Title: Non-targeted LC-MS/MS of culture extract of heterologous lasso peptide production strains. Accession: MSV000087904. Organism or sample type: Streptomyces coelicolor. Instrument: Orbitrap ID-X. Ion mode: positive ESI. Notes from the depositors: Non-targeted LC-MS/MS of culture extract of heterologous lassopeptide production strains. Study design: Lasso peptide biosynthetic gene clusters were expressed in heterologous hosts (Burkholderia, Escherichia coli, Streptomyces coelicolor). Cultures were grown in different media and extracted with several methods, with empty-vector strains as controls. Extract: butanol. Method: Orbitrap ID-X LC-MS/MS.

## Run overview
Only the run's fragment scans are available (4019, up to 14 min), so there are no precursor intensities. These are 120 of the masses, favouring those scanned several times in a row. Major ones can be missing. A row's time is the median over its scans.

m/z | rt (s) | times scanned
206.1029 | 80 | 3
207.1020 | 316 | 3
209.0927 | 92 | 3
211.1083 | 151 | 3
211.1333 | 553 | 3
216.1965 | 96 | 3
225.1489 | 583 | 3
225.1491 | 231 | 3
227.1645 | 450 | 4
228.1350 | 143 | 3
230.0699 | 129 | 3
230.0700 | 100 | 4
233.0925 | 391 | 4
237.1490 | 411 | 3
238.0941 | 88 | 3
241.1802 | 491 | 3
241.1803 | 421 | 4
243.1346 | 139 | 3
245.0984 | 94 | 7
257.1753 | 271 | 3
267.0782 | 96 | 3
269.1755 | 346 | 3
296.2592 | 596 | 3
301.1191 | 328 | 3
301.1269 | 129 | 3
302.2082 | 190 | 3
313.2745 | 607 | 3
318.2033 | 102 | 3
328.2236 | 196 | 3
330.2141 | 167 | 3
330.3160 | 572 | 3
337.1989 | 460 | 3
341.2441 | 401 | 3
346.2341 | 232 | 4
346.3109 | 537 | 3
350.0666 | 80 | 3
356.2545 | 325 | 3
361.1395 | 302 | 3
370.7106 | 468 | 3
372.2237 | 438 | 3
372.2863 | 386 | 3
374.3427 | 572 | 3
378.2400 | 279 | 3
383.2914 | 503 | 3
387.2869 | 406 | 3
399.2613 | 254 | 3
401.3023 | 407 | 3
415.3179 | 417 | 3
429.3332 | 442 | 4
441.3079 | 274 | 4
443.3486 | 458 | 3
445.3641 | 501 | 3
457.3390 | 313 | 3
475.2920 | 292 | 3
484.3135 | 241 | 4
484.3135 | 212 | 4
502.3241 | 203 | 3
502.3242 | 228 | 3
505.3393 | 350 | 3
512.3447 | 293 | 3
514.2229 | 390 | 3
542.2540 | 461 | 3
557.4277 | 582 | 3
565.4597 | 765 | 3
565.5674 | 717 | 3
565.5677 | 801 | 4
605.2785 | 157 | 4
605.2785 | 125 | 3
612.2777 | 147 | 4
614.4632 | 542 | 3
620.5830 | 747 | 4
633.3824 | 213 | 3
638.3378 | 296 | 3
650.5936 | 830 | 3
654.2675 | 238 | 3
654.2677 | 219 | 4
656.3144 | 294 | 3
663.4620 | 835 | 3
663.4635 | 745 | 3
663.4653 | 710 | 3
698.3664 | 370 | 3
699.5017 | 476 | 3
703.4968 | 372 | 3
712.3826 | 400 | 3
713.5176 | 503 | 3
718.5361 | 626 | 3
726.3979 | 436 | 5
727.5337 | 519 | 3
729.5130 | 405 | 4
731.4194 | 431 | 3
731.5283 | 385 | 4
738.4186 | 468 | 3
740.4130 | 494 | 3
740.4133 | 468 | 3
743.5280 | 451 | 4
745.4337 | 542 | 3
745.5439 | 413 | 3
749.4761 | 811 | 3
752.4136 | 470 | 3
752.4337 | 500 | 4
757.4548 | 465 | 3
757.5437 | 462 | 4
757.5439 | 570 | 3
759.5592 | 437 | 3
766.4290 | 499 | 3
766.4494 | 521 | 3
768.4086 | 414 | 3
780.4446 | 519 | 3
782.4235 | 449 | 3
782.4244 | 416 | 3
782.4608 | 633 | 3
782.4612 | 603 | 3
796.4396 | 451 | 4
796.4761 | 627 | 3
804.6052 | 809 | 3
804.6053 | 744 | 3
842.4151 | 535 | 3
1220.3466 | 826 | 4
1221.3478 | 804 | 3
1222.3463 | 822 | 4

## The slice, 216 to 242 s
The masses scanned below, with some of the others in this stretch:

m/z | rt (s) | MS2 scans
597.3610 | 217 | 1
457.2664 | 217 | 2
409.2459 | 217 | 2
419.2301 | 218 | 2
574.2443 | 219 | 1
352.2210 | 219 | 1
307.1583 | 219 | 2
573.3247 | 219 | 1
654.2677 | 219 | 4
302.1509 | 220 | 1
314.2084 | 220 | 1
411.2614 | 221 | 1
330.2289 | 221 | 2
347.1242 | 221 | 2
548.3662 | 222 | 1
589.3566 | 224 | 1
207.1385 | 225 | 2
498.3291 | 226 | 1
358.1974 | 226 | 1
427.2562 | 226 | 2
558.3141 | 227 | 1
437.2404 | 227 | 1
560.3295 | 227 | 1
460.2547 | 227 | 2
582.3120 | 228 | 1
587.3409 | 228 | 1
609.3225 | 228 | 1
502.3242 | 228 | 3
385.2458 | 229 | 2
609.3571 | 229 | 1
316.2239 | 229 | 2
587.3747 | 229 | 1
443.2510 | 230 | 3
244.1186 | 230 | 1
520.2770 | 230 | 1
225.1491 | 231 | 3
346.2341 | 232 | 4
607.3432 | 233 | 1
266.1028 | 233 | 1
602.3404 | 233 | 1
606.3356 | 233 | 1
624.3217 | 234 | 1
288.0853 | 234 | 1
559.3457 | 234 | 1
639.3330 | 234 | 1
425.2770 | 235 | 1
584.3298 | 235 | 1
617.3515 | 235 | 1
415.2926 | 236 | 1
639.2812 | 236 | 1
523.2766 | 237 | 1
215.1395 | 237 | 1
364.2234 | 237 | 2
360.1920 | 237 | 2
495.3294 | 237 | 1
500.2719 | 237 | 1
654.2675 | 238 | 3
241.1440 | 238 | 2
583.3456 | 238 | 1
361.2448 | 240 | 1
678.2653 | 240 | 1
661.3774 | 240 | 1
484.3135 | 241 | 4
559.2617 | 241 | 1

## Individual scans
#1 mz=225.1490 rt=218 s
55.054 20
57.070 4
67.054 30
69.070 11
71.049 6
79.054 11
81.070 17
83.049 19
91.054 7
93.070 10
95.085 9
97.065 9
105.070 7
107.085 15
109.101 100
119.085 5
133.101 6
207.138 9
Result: The ion is C13H21O3+.
Assigned peaks: 55.054 C4H7+; 57.070 C4H9+; 67.054 C5H7+; 69.070 C5H9+; 71.049 C4H7O+; 79.054 C6H7+; 81.070 C6H9+; 83.049 C5H7O+; 91.054 C7H7+; 93.070 C7H9+; 95.085 C7H11+; 97.065 C6H9O+; 105.070 C8H9+; 107.085 C8H11+; 109.101 C8H13+; 119.085 C9H11+; 133.101 C10H13+ (C3H8O3 lost); 207.138 C13H19O2+ (H2O lost)

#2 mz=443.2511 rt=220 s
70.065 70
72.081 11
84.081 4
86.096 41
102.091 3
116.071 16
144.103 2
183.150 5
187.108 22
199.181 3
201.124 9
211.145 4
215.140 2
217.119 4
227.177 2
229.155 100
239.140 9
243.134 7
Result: Likely formula C20H34N4O7 ([M+H]+, ion C20H35N4O7+).
Structure candidates for C20H34N4O7 [M+H]+, most likely first: 0.07 CC(C)CC(NC(=O)C1CCCN1C(=O)C(NC(=O)C(N)CC(=O)O)C(C)C)C(=O)O (in silico); 0.04 CCC(C)C(NC(=O)C1CCCN1C(=O)C(NC(=O)C(N)CC(=O)O)C(C)C)C(=O)O (in silico); 0.89 none of these
Assigned peaks: 70.065 C4H8N+; 72.081 C4H10N+; 84.081 C5H10N+; 86.096 C5H12N+; 116.071 C5H10NO2+; 183.150 C10H19N2O+; 187.108 C8H15N2O3+; 201.124 C9H17N2O3+; 229.155 C11H21N2O3+; 239.140 C12H19N2O3+; 243.134 C11H19N2O4+

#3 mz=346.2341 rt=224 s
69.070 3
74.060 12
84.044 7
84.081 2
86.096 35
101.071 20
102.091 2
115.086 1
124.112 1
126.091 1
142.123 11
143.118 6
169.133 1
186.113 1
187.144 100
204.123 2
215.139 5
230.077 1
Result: [M+H]+ of C16H31N3O5; a weak lead is Thr-Ile-Leu, CCC(C)C(NC(=O)C(N)C(C)O)C(=O)NC(CC(C)C)C(=O)O or something close to it. Class: Polypeptides.
Structure candidates for C16H31N3O5 [M+H]+, most likely first: 0.09 Thr-Ile-Leu, CCC(C)C(NC(=O)C(N)C(C)O)C(=O)NC(CC(C)C)C(=O)O; 0.05 Thr-Ile-Ile, CCC(C)C(NC(=O)C(NC(=O)C(N)C(C)O)C(C)CC)C(=O)O; 0.05 Thr-Leu-Leu, CC(C)CC(NC(=O)C(CC(C)C)NC(=O)C(N)C(C)O)C(=O)O; 0.04 Thr-Leu-Ile, CCC(C)C(NC(=O)C(CC(C)C)NC(=O)C(N)C(C)O)C(=O)O; 0.77 none of these
Assigned peaks: 74.060 C3H8NO+; 84.044 C4H6NO+; 86.096 C5H12N+; 101.071 C4H9N2O+; 142.123 C8H16NO+; 143.118 C7H15N2O+; 187.144 C9H19N2O2+; 215.139 C10H19N2O3+

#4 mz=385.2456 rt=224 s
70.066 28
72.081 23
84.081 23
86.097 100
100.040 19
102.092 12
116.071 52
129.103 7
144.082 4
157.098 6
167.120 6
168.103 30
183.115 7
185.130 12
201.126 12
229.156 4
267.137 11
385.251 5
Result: Likely formula C18H32N4O5 ([M+H]+, ion C18H33N4O5+). This scan alone may not settle the call.
Assigned peaks: 70.066 C4H8N+; 72.081 C4H10N+; 84.081 C5H10N+; 86.097 C5H12N+; 100.040 C4H6NO2+; 102.092 C5H12NO+; 116.071 C5H10NO2+; 157.098 C7H13N2O2+; 201.126 C12H15N3+•; 267.137 C16H17N3O+•

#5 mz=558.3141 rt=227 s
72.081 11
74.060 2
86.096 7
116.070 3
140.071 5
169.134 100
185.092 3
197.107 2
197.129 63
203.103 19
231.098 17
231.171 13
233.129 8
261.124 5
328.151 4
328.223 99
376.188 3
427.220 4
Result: Likely formula C25H43N5O9 ([M+H]+, ion C25H44N5O9+).
Structure candidates for C25H43N5O9 [M+H]+, most likely first: 0.05 CCC(C)C(NC(=O)C(NC(=O)C1CCCN1C(=O)C(CCC(=O)O)NC(=O)C(N)C(C)O)C(C)C)C(=O)O (in silico); 0.05 CC(C)CC(NC(=O)C(NC(=O)C1CCCN1C(=O)C(CCC(=O)O)NC(=O)C(N)C(C)O)C(C)C)C(=O)O (in silico); 0.90 none of these
Assigned peaks: 72.081 C4H10N+; 86.096 C5H12N+; 140.071 C7H10NO2+; 169.134 C9H17N2O+; 197.129 C10H17N2O2+; 203.103 C8H15N2O4+; 231.098 C9H15N2O5+; 231.171 C11H23N2O3+; 233.129 C13H17N2O2+; 261.124 C14H17N2O3+; 328.151 C14H22N3O6+; 328.223 C16H30N3O4+

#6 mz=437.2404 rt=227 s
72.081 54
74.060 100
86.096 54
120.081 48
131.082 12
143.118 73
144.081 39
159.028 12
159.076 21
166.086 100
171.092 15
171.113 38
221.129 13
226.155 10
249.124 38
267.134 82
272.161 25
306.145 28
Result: Likely formula C21H32N4O6 ([M+H]+, ion C21H33N4O6+). Class: Polypeptides.
Structure candidates for C21H32N4O6 [M+H]+, most likely first: 0.13 CC(C)CC(NC(=O)CN)C(=O)NC(C(=O)NC(Cc1ccccc1)C(=O)O)C(C)O (in silico); 0.87 none of these
Assigned peaks: 72.081 C4H10N+; 74.060 C3H8NO+; 86.096 C5H12N+; 120.081 C8H10N+; 131.082 C5H11N2O2+; 143.118 C7H15N2O+; 144.081 C10H10N+; 159.028 C4H5N3O4+•; 159.076 C6H11N2O3+; 166.086 C9H12NO2+; 171.092 C11H11N2+; 171.113 C8H15N2O2+; 221.129 C12H17N2O2+; 226.155 C11H20N3O2+; 249.124 C13H17N2O3+; 267.134 C13H19N2O4+; 272.161 C12H22N3O4+; 306.145 C15H20N3O4+

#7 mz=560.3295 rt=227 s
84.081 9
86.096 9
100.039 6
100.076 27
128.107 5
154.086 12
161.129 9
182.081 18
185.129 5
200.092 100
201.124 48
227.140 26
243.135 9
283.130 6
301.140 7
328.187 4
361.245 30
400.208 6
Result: Likely formula C25H45N5O9 ([M+H]+, ion C25H46N5O9+).
Structure candidates for C25H45N5O9 [M+H]+, most likely first: 0.05 CC(=O)NCCCCCN(O)C(=O)CCC(=O)NCCCCCN(O)C(=O)CCC(=O)NC(C(=O)O)C(C)C (in silico); 0.05 CC(=O)NCCCCCN(O)C(=O)CCC(=O)NCCCCCN(O)C(=O)CCC(=O)NCCCCC(=O)O (in silico); 0.04 CC(=O)N(O)CCCCCNC(=O)CCC(=O)N(O)CCCCCNC(=O)CCC(=O)N(O)CCCCC=O (in silico); 0.86 none of these
Assigned peaks: 84.081 C5H10N+; 86.096 C5H12N+; 100.039 C4H6NO2+; 100.076 C5H10NO+; 128.107 C7H14NO+; 154.086 C8H12NO2+; 161.129 C7H17N2O2+; 182.081 C9H12NO3+; 185.129 C9H17N2O2+; 200.092 C9H14NO4+; 201.124 C9H17N2O3+; 227.140 C11H19N2O3+; 243.135 C11H19N2O4+; 283.130 C13H19N2O5+; 301.140 C13H21N2O6+; 361.245 C16H33N4O5+; 400.208 C18H30N3O7+

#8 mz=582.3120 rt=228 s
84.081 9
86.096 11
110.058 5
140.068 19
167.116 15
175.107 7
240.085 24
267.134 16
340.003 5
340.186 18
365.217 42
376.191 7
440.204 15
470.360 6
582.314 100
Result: Appears at about the same time as scan 7, and the two masses fit one molecule, C25H45N5O9, as [M+H]+ there and [M+Na]+ here. From this scan alone: By mass alone: 86.096 C5H12N+, 84.081 C5H10N+. Possible markers: 86.096 (leucine or isoleucine immonium), 84.081 (lysine or pipecolate immonium).

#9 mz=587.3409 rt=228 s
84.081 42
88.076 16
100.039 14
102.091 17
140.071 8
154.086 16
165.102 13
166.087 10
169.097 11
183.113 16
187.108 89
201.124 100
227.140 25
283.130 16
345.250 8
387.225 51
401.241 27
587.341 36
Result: desmethylenylnocardamine, C26H46N6O9, [M+H]+, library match (level 2). SMILES O=C1CCC(=O)N(O)CCCCCNC(=O)CCC(=O)N(O)CCCCNC(=O)CCC(=O)N(O)CCCCCN1.
Assigned peaks: 84.081 C5H10N+; 88.076 C4H10NO+; 100.039 C4H6NO2+; 102.091 C5H12NO+; 140.071 C7H10NO2+; 154.086 C8H12NO2+; 165.102 C9H13N2O+; 166.087 C9H12NO2+; 169.097 C8H13N2O2+; 183.113 C9H15N2O2+; 187.108 C8H15N2O3+; 201.124 C9H17N2O3+; 387.225 C17H31N4O6+; 401.241 C18H33N4O6+; 587.341 precursor

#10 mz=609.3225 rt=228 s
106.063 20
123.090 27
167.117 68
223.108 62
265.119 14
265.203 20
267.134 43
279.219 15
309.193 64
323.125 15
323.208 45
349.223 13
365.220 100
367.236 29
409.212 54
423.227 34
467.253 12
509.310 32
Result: Appears at about the same time as scan 9, and the two masses fit one molecule, C26H46N6O9, as [M+H]+ there and [M+Na]+ here. C26H46N6O9, [M+Na]+: desmethylenylnocardamine or an isomer (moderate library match). O=C1CCC(=O)N(O)CCCCCNC(=O)CCC(=O)N(O)CCCCNC(=O)CCC(=O)N(O)CCCCCN1.
Assigned peaks: 106.063 C5H9NNa+; 123.090 C5H12N2Na+; 223.108 C11H15N2O3+; 265.203 C14H25N4O+; 279.219 C17H29NO2+•; 509.310 C24H41N6O6+

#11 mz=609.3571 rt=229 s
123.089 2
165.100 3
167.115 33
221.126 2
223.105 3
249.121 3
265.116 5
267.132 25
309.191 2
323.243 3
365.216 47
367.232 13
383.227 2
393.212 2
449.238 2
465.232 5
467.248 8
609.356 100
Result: [M+Na]+ of C27H50N6O8; a weak lead is CC(=O)NCCCCCNC(=O)CCC(=O)N(O)CCCCCNC(=O)CCC(=O)N(O)CCCCCNC(C)=O or something close to it. Class: Fatty Acyls.
Structure candidates for C27H50N6O8 [M+Na]+, most likely first: 0.38 CC(=O)NCCCCCNC(=O)CCC(=O)N(O)CCCCCNC(=O)CCC(=O)N(O)CCCCCNC(C)=O; 0.09 CC(=O)NCCCCCNC(=O)CCC(=O)NCCCCCN(O)C(=O)CCC(=O)NCCCCCN(O)C(C)=O; 0.53 none of these
Assigned peaks: 165.100 C7H14N2NaO+; 167.115 C7H16N2NaO+; 221.126 C10H18N2NaO2+; 223.105 C9H16N2NaO3+; 249.121 C11H18N2NaO3+; 265.116 C11H18N2NaO4+; 267.132 C11H20N2NaO4+; 383.227 C16H32N4NaO5+; 465.232 C20H34N4NaO7+; 467.248 C20H36N4NaO7+; 609.356 precursor

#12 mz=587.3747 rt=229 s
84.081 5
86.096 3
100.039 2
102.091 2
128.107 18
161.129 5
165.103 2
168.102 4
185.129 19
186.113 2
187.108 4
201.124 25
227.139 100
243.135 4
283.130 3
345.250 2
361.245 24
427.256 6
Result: Comes out with scan 11, and together they fit one molecule, C27H50N6O8, as [M+Na]+ there and [M+H]+ here. [M+H]+ of C27H50N6O8; best candidate, uncertain: CC(=O)NCCCCCNC(=O)CCC(=O)N(O)CCCCCNC(=O)CCC(=O)N(O)CCCCCNC(C)=O. Class: Fatty Acyls.
Structure candidates for C27H50N6O8 [M+H]+, most likely first: 0.56 CC(=O)NCCCCCNC(=O)CCC(=O)N(O)CCCCCNC(=O)CCC(=O)N(O)CCCCCNC(C)=O; 0.12 CC(=O)NCCCCCNC(=O)CCC(=O)NCCCCCN(O)C(=O)CCC(=O)NCCCCCN(O)C(C)=O; 0.32 none of these
Assigned peaks: 84.081 C5H10N+; 128.107 C7H14NO+; 161.129 C7H17N2O2+; 168.102 C9H14NO2+; 185.129 C9H17N2O2+; 201.124 C9H17N2O3+; 227.139 C11H19N2O3+; 361.245 C16H33N4O5+; 427.256 C20H35N4O6+

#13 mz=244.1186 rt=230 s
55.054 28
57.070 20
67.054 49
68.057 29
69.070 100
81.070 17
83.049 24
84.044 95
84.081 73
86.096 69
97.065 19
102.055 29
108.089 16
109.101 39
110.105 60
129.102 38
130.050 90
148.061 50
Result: Likely formula C11H17NO5 ([M+H]+, ion C11H18NO5+). Class: Carboxylic acids and derivatives.
Structure candidates for C11H17NO5 [M+H]+, most likely first: 0.10 2-(hex-2-enoylamino)pentanedioic acid, CCCC=CC(=O)NC(CCC(=O)O)C(=O)O (in silico); 0.90 none of these
Assigned peaks: 55.054 C4H7+; 57.070 C4H9+; 67.054 C5H7+; 69.070 C5H9+; 81.070 C6H9+; 83.049 C5H7O+; 84.044 C4H6NO+; 84.081 C5H10N+; 86.096 C5H12N+; 97.065 C6H9O+; 102.055 C4H8NO2+; 109.101 C8H13+; 130.050 C5H8NO3+; 148.061 C5H10NO4+ (C6H8O lost)

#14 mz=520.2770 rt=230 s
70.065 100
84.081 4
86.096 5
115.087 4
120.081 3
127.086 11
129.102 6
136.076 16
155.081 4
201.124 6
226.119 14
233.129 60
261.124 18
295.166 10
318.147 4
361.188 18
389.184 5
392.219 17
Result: Likely formula C25H37N5O7 ([M+H]+, ion C25H38N5O7+).
Assigned peaks: 70.065 C4H8N+; 86.096 C5H12N+; 127.086 C6H11N2O+; 129.102 C6H13N2O+; 136.076 C8H10NO+; 155.081 C7H11N2O2+; 201.124 C9H17N2O3+; 226.119 C10H16N3O3+; 233.129 C13H17N2O2+; 261.124 C14H17N2O3+; 295.166 C15H23N2O4+; 361.188 C18H25N4O4+

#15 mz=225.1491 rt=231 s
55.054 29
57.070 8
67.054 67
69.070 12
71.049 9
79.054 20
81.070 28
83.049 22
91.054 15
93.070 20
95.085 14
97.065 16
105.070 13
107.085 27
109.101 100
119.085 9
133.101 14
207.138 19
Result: The ion is C13H21O3+.
Assigned peaks: 55.054 C4H7+; 57.070 C4H9+; 67.054 C5H7+; 69.070 C5H9+; 71.049 C4H7O+; 79.054 C6H7+; 81.070 C6H9+; 83.049 C5H7O+; 91.054 C7H7+; 93.070 C7H9+; 95.085 C7H11+; 97.065 C6H9O+; 105.070 C8H9+; 107.085 C8H11+; 109.101 C8H13+; 119.085 C9H11+; 133.101 C10H13+ (C3H8O3 lost); 207.138 C13H19O2+ (H2O lost)

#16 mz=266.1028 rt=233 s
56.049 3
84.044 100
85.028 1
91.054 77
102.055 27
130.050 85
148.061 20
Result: C13H15NO5, seen as [M+H]+. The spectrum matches N-Phenylacetylglutamic acid, O=C(O)CCC(NC(=O)Cc1ccccc1)C(=O)O (MSI level 2). Stereochemistry is not determined. Class: Organic acids and derivatives / Carboxylic acids and derivatives.
Assigned peaks: 56.049 C3H6N+; 84.044 C4H6NO+; 85.028 C4H5O2+; 91.054 C7H7+ benzyl/tropylium; 102.055 C4H8NO2+; 130.050 C5H8NO3+; 148.061 C5H10NO4+ (*NC(CCC(=O)O)C(=O)O)

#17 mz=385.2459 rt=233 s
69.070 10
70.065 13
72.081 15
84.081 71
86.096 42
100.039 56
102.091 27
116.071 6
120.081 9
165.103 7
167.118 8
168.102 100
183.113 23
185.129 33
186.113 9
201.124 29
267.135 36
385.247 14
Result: The ion is C18H33N4O5+. Class: Macrolactams. Possibly formed in the source.
Assigned peaks: 69.070 C5H9+; 70.065 C4H8N+; 72.081 C4H10N+; 84.081 C5H10N+; 86.096 C5H12N+; 100.039 C4H6NO2+; 102.091 C5H12NO+; 116.071 C5H10NO2+; 120.081 C8H10N+; 165.103 C9H13N2O+; 167.118 C9H15N2O+; 168.102 C9H14NO2+; 183.113 C9H15N2O2+; 185.129 C9H17N2O2+; 186.113 C9H16NO3+; 201.124 C9H17N2O3+; 267.135 C13H19N2O4+; 385.247 precursor

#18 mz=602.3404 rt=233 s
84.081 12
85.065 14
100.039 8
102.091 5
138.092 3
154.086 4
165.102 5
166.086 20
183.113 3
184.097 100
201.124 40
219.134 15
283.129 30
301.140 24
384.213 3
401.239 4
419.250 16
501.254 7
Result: [M+H]+ of C27H47N5O10; a weak lead is O=C1CCC(=O)N(O)CCCCCNC(=O)CCC(=O)N(O)CCCCCOC(=O)CCC(=O)N(O)CCCCCN1 or something close to it.
Structure candidates for C27H47N5O10 [M+H]+, most likely first: 0.28 O=C1CCC(=O)N(O)CCCCCNC(=O)CCC(=O)N(O)CCCCCOC(=O)CCC(=O)N(O)CCCCCN1; 0.72 none of these
Assigned peaks: 84.081 C5H10N+; 85.065 C5H9O+; 100.039 C4H6NO2+; 102.091 C5H12NO+; 154.086 C8H12NO2+; 165.102 C9H13N2O+; 166.086 C9H12NO2+; 184.097 C9H14NO3+; 201.124 C9H17N2O3+; 219.134 C9H19N2O4+; 283.129 C13H19N2O5+; 301.140 C13H21N2O6+; 419.250 C18H35N4O7+; 501.254 C22H37N4O9+

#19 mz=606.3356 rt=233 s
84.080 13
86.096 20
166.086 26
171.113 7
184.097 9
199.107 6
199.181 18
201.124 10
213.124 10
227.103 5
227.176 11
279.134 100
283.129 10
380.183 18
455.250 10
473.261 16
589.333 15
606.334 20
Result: By mass alone: 171.113 C8H15N2O2+, 86.096 C5H12N+, 84.080 C5H10N+. Possible markers: 86.096 (leucine or isoleucine immonium). Tentative formulas, best first: C26H48N5O11+, score 0.11.

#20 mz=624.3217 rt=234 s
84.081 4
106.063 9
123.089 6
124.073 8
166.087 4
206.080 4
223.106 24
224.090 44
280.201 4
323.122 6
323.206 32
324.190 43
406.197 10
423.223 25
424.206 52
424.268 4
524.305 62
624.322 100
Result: Elutes with scan 18, and the two masses fit one molecule, C27H47N5O10, as [M+H]+ there and [M+Na]+ here. [M+Na]+ of C27H47N5O10; a weak lead is O=C1CCC(=O)N(O)CCCCCNC(=O)CCC(=O)N(O)CCCCCOC(=O)CCC(=O)N(O)CCCCCN1 or something close to it.
Structure candidates for C27H47N5O10 [M+Na]+, most likely first: 0.19 O=C1CCC(=O)N(O)CCCCCNC(=O)CCC(=O)N(O)CCCCCOC(=O)CCC(=O)N(O)CCCCCN1; 0.81 none of these
Assigned peaks: 84.081 C5H10N+; 106.063 C5H9NNa+; 123.089 C5H12N2Na+; 124.073 C5H11NNaO+; 166.087 C9H12NO2+; 206.080 C9H13NNaO3+; 223.106 C9H16N2NaO3+; 224.090 C9H15NNaO4+; 323.122 C13H20N2NaO6+; 324.190 C14H27N3NaO4+; 424.206 C18H31N3NaO7+; 524.305 C23H43N5NaO7+; 624.322 precursor

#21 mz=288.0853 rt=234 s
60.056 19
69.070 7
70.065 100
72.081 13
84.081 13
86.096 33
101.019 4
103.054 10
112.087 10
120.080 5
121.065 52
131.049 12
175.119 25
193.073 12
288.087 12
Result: Comes out with scan 16, and together they fit one molecule, C13H15NO5, as [M+H]+ there and [M+Na]+ here. [M+Na]+ of C13H15NO5, probably N-Phenylacetylglutamic acid, O=C(O)CCC(NC(=O)Cc1ccccc1)C(=O)O. Another ion of the same compound would help confirm this.
Assigned peaks: 69.070 C5H9+; 70.065 C4H8N+; 72.081 C4H10N+; 84.081 C5H10N+; 86.096 C5H12N+; 103.054 C8H7+; 120.080 C8H10N+; 121.065 C8H9O+ (*C(=O)Cc1ccccc1); 131.049 C9H7O+; 193.073 C10H11NO3+•; 288.087 precursor

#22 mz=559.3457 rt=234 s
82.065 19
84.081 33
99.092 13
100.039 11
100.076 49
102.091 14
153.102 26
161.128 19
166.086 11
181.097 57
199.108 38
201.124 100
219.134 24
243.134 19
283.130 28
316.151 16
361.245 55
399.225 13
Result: [M+H]+ of C25H46N6O8; a weak lead is CC(=O)N(O)CCCCCNC(=O)CCC(=O)N(O)CC=CCCNC(=O)CCC(=O)N(O)CCCCCN or something close to it.
Assigned peaks: 82.065 C5H8N+; 84.081 C5H10N+; 99.092 C5H11N2+; 100.039 C4H6NO2+; 100.076 C5H10NO+; 102.091 C5H12NO+; 153.102 C8H13N2O+; 161.128 C7H17N2O2+; 166.086 C9H12NO2+; 181.097 C9H13N2O2+; 199.108 C9H15N2O3+; 201.124 C9H17N2O3+; 243.134 C11H19N2O4+; 316.151 C13H22N3O6+; 361.245 C16H33N4O5+

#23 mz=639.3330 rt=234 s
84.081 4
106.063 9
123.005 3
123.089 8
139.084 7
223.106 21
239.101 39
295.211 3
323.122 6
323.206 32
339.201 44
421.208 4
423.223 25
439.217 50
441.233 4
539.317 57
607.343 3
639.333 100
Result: [M+Na]+ of C27H48N6O10; a weak lead is O=C1CCC(=O)N(O)CCCCCN(O)C(=O)CCC(=O)NCCCCCN(O)C(=O)CCC(=O)N(O)CCCCCN1 or something close to it. Class: Macrolactams.
Structure candidates for C27H48N6O10 [M+Na]+, most likely first: 0.08 O=C1CCC(=O)N(O)CCCCCNC(=O)CCC(=O)N(O)CCCOCCNC(=O)CCC(=O)N(O)CCCCCN1 (in silico); 0.08 O=C1CCC(=O)N(O)CCCCCN(O)C(=O)CCC(=O)NCCCCCN(O)C(=O)CCC(=O)N(O)CCCCCN1; 0.84 none of these
Assigned peaks: 84.081 C5H10N+; 106.063 C5H9NNa+; 123.005 C4H4NaO3+; 123.089 C5H12N2Na+; 139.084 C5H12N2NaO+; 223.106 C9H16N2NaO3+; 539.317 C23H44N6NaO7+; 639.333 precursor

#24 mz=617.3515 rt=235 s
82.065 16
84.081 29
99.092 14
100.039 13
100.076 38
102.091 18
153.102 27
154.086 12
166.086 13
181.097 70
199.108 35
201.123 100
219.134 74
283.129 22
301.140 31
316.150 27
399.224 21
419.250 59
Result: Appears at about the same time as scan 23, and the two masses fit one molecule, C27H48N6O10, as [M+Na]+ there and [M+H]+ here. From this scan alone: [M+H]+ of C27H48N6O10; a weak lead is O=C1CCC(=O)N(O)CCCCCNC(=O)CCC(=O)N(O)CCCCCN(O)C(=O)CCC(=O)N(O)CCCCCN1 or something close to it.
Assigned peaks: 82.065 C5H8N+; 84.081 C5H10N+; 99.092 C5H11N2+; 100.039 C4H6NO2+; 100.076 C5H10NO+; 102.091 C5H12NO+; 153.102 C8H13N2O+; 154.086 C8H12NO2+; 166.086 C9H12NO2+; 181.097 C9H13N2O2+; 199.108 C9H15N2O3+; 201.123 C9H17N2O3+; 219.134 C9H19N2O4+; 316.150 C13H22N3O6+; 419.250 C18H35N4O7+

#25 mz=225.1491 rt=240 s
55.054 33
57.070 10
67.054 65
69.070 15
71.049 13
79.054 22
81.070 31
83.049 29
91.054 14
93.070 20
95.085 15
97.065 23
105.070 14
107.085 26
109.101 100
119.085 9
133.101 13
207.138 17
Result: The ion is C13H21O3+.
Assigned peaks: 55.054 C4H7+; 57.070 C4H9+; 67.054 C5H7+; 69.070 C5H9+; 71.049 C4H7O+; 79.054 C6H7+; 81.070 C6H9+; 83.049 C5H7O+; 91.054 C7H7+; 93.070 C7H9+; 95.085 C7H11+; 97.065 C6H9O+; 105.070 C8H9+; 107.085 C8H11+; 109.101 C8H13+; 119.085 C9H11+; 133.101 C10H13+ (C3H8O3 lost); 207.138 C13H19O2+ (H2O lost)

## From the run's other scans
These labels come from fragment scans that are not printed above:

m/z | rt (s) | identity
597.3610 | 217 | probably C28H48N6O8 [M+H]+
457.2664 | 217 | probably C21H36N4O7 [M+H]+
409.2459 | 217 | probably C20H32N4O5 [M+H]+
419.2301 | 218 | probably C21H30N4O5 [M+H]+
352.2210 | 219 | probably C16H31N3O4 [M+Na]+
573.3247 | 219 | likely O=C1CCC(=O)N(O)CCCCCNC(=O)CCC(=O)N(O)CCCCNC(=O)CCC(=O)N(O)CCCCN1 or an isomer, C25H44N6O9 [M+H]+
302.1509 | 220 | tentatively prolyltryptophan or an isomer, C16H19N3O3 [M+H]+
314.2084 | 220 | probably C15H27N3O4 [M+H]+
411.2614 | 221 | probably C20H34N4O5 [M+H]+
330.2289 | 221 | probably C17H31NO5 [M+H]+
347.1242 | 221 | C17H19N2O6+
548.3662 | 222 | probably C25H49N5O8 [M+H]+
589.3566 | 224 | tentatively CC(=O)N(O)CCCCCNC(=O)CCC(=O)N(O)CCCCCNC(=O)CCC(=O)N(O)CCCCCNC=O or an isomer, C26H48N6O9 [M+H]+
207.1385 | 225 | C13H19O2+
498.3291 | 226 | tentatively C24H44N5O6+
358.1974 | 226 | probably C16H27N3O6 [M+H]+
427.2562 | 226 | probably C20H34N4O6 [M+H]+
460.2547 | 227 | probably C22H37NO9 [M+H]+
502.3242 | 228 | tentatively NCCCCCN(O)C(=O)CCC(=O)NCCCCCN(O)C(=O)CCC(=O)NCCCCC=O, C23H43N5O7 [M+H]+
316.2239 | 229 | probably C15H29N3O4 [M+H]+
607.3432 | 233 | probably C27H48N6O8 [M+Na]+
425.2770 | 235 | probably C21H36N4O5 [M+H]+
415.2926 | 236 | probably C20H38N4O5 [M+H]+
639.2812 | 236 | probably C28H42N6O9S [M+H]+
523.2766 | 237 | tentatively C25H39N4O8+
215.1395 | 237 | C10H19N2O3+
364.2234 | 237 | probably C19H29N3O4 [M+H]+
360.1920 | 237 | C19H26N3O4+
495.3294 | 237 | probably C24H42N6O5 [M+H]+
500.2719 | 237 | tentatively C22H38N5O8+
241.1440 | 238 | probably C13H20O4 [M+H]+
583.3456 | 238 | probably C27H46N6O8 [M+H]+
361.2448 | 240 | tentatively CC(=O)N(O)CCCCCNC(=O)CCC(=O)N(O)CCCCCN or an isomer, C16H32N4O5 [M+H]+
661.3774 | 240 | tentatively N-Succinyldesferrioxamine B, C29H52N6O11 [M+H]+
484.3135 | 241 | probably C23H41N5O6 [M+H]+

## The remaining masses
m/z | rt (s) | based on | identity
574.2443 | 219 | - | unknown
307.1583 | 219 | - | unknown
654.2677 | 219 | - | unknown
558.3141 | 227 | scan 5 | probably C25H43N5O9 [M+H]+
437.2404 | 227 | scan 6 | probably C21H32N4O6 [M+H]+
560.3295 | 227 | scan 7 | probably C25H45N5O9 [M+H]+
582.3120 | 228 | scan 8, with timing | probably [M+Na]+ of the molecule that gives 560.3295 (C25H45N5O9)
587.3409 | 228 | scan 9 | putatively desmethylenylnocardamine, C26H46N6O9 [M+H]+
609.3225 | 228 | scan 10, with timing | probably [M+Na]+ of the molecule that gives 587.3409 (putatively desmethylenylnocardamine)
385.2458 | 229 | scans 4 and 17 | probably C18H32N4O5 [M+H]+
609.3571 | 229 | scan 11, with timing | probably [M+Na]+ of the molecule that gives 587.3747 (C27H50N6O8)
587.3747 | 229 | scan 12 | tentatively CC(=O)NCCCCCNC(=O)CCC(=O)N(O)CCCCCNC(=O)CCC(=O)N(O)CCCCCNC(C)=O, C27H50N6O8 [M+H]+
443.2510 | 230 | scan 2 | probably C20H34N4O7 [M+H]+
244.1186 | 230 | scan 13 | probably C11H17NO5 [M+H]+
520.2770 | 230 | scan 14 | probably C25H37N5O7 [M+H]+
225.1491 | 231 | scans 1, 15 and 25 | C13H21O3+
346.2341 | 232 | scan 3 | tentatively Thr-Ile-Leu or an isomer, C16H31N3O5 [M+H]+
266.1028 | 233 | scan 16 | putatively N-Phenylacetylglutamic acid, C13H15NO5 [M+H]+
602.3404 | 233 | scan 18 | tentatively O=C1CCC(=O)N(O)CCCCCNC(=O)CCC(=O)N(O)CCCCCOC(=O)CCC(=O)N(O)CCCCCN1 or an isomer, C27H47N5O10 [M+H]+
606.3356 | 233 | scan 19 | unknown
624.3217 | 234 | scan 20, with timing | probably [M+Na]+ of the molecule that gives 602.3404 (C27H47N5O10)
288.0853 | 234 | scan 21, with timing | probably [M+Na]+ of the molecule that gives 266.1028 (putatively N-Phenylacetylglutamic acid)
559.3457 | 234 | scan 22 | tentatively CC(=O)N(O)CCCCCNC(=O)CCC(=O)N(O)CC=CCCNC(=O)CCC(=O)N(O)CCCCCN or an isomer, C25H46N6O8 [M+H]+
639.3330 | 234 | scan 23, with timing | tentatively O=C1CCC(=O)N(O)CCCCCN(O)C(=O)CCC(=O)NCCCCCN(O)C(=O)CCC(=O)N(O)CCCCCN1 or an isomer, C27H48N6O10 [M+Na]+, though it may just be [M+Na]+ of the molecule that gives 617.3515 (C27H48N6O10)
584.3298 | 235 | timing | probably [M+H-H2O]+ of the molecule that gives 602.3404 (C27H47N5O10)
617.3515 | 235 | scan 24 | tentatively O=C1CCC(=O)N(O)CCCCCNC(=O)CCC(=O)N(O)CCCCCN(O)C(=O)CCC(=O)N(O)CCCCCN1 or an isomer, C27H48N6O10 [M+H]+
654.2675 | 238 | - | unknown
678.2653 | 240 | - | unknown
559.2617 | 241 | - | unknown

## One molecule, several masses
- At 227 s, 2 masses probably come from one molecule, C25H45N5O9: 560.3295 [M+H]+ and 582.3120 [M+Na]+.
- At 228 s, 2 masses probably come from one molecule, putatively desmethylenylnocardamine (C26H46N6O9): 587.3409 [M+H]+ and 609.3225 [M+Na]+.
- At 229 s, 2 masses probably come from one molecule, tentatively CC(=O)NCCCCCNC(=O)CCC(=O)N(O)CCCCCNC(=O)CCC(=O)N(O)CCCCCNC(C)=O (C27H50N6O8): 587.3747 [M+H]+ and 609.3571 [M+Na]+.
- At 233 s, 2 masses probably come from one molecule, putatively N-Phenylacetylglutamic acid (C13H15NO5): 266.1028 [M+H]+ and 288.0853 [M+Na]+.
- At 233 s, 3 masses probably come from one molecule, tentatively O=C1CCC(=O)N(O)CCCCCNC(=O)CCC(=O)N(O)CCCCCOC(=O)CCC(=O)N(O)CCCCCN1 or an isomer (C27H47N5O10): 602.3404 [M+H]+, 624.3217 [M+Na]+ and 584.3298 [M+H-H2O]+.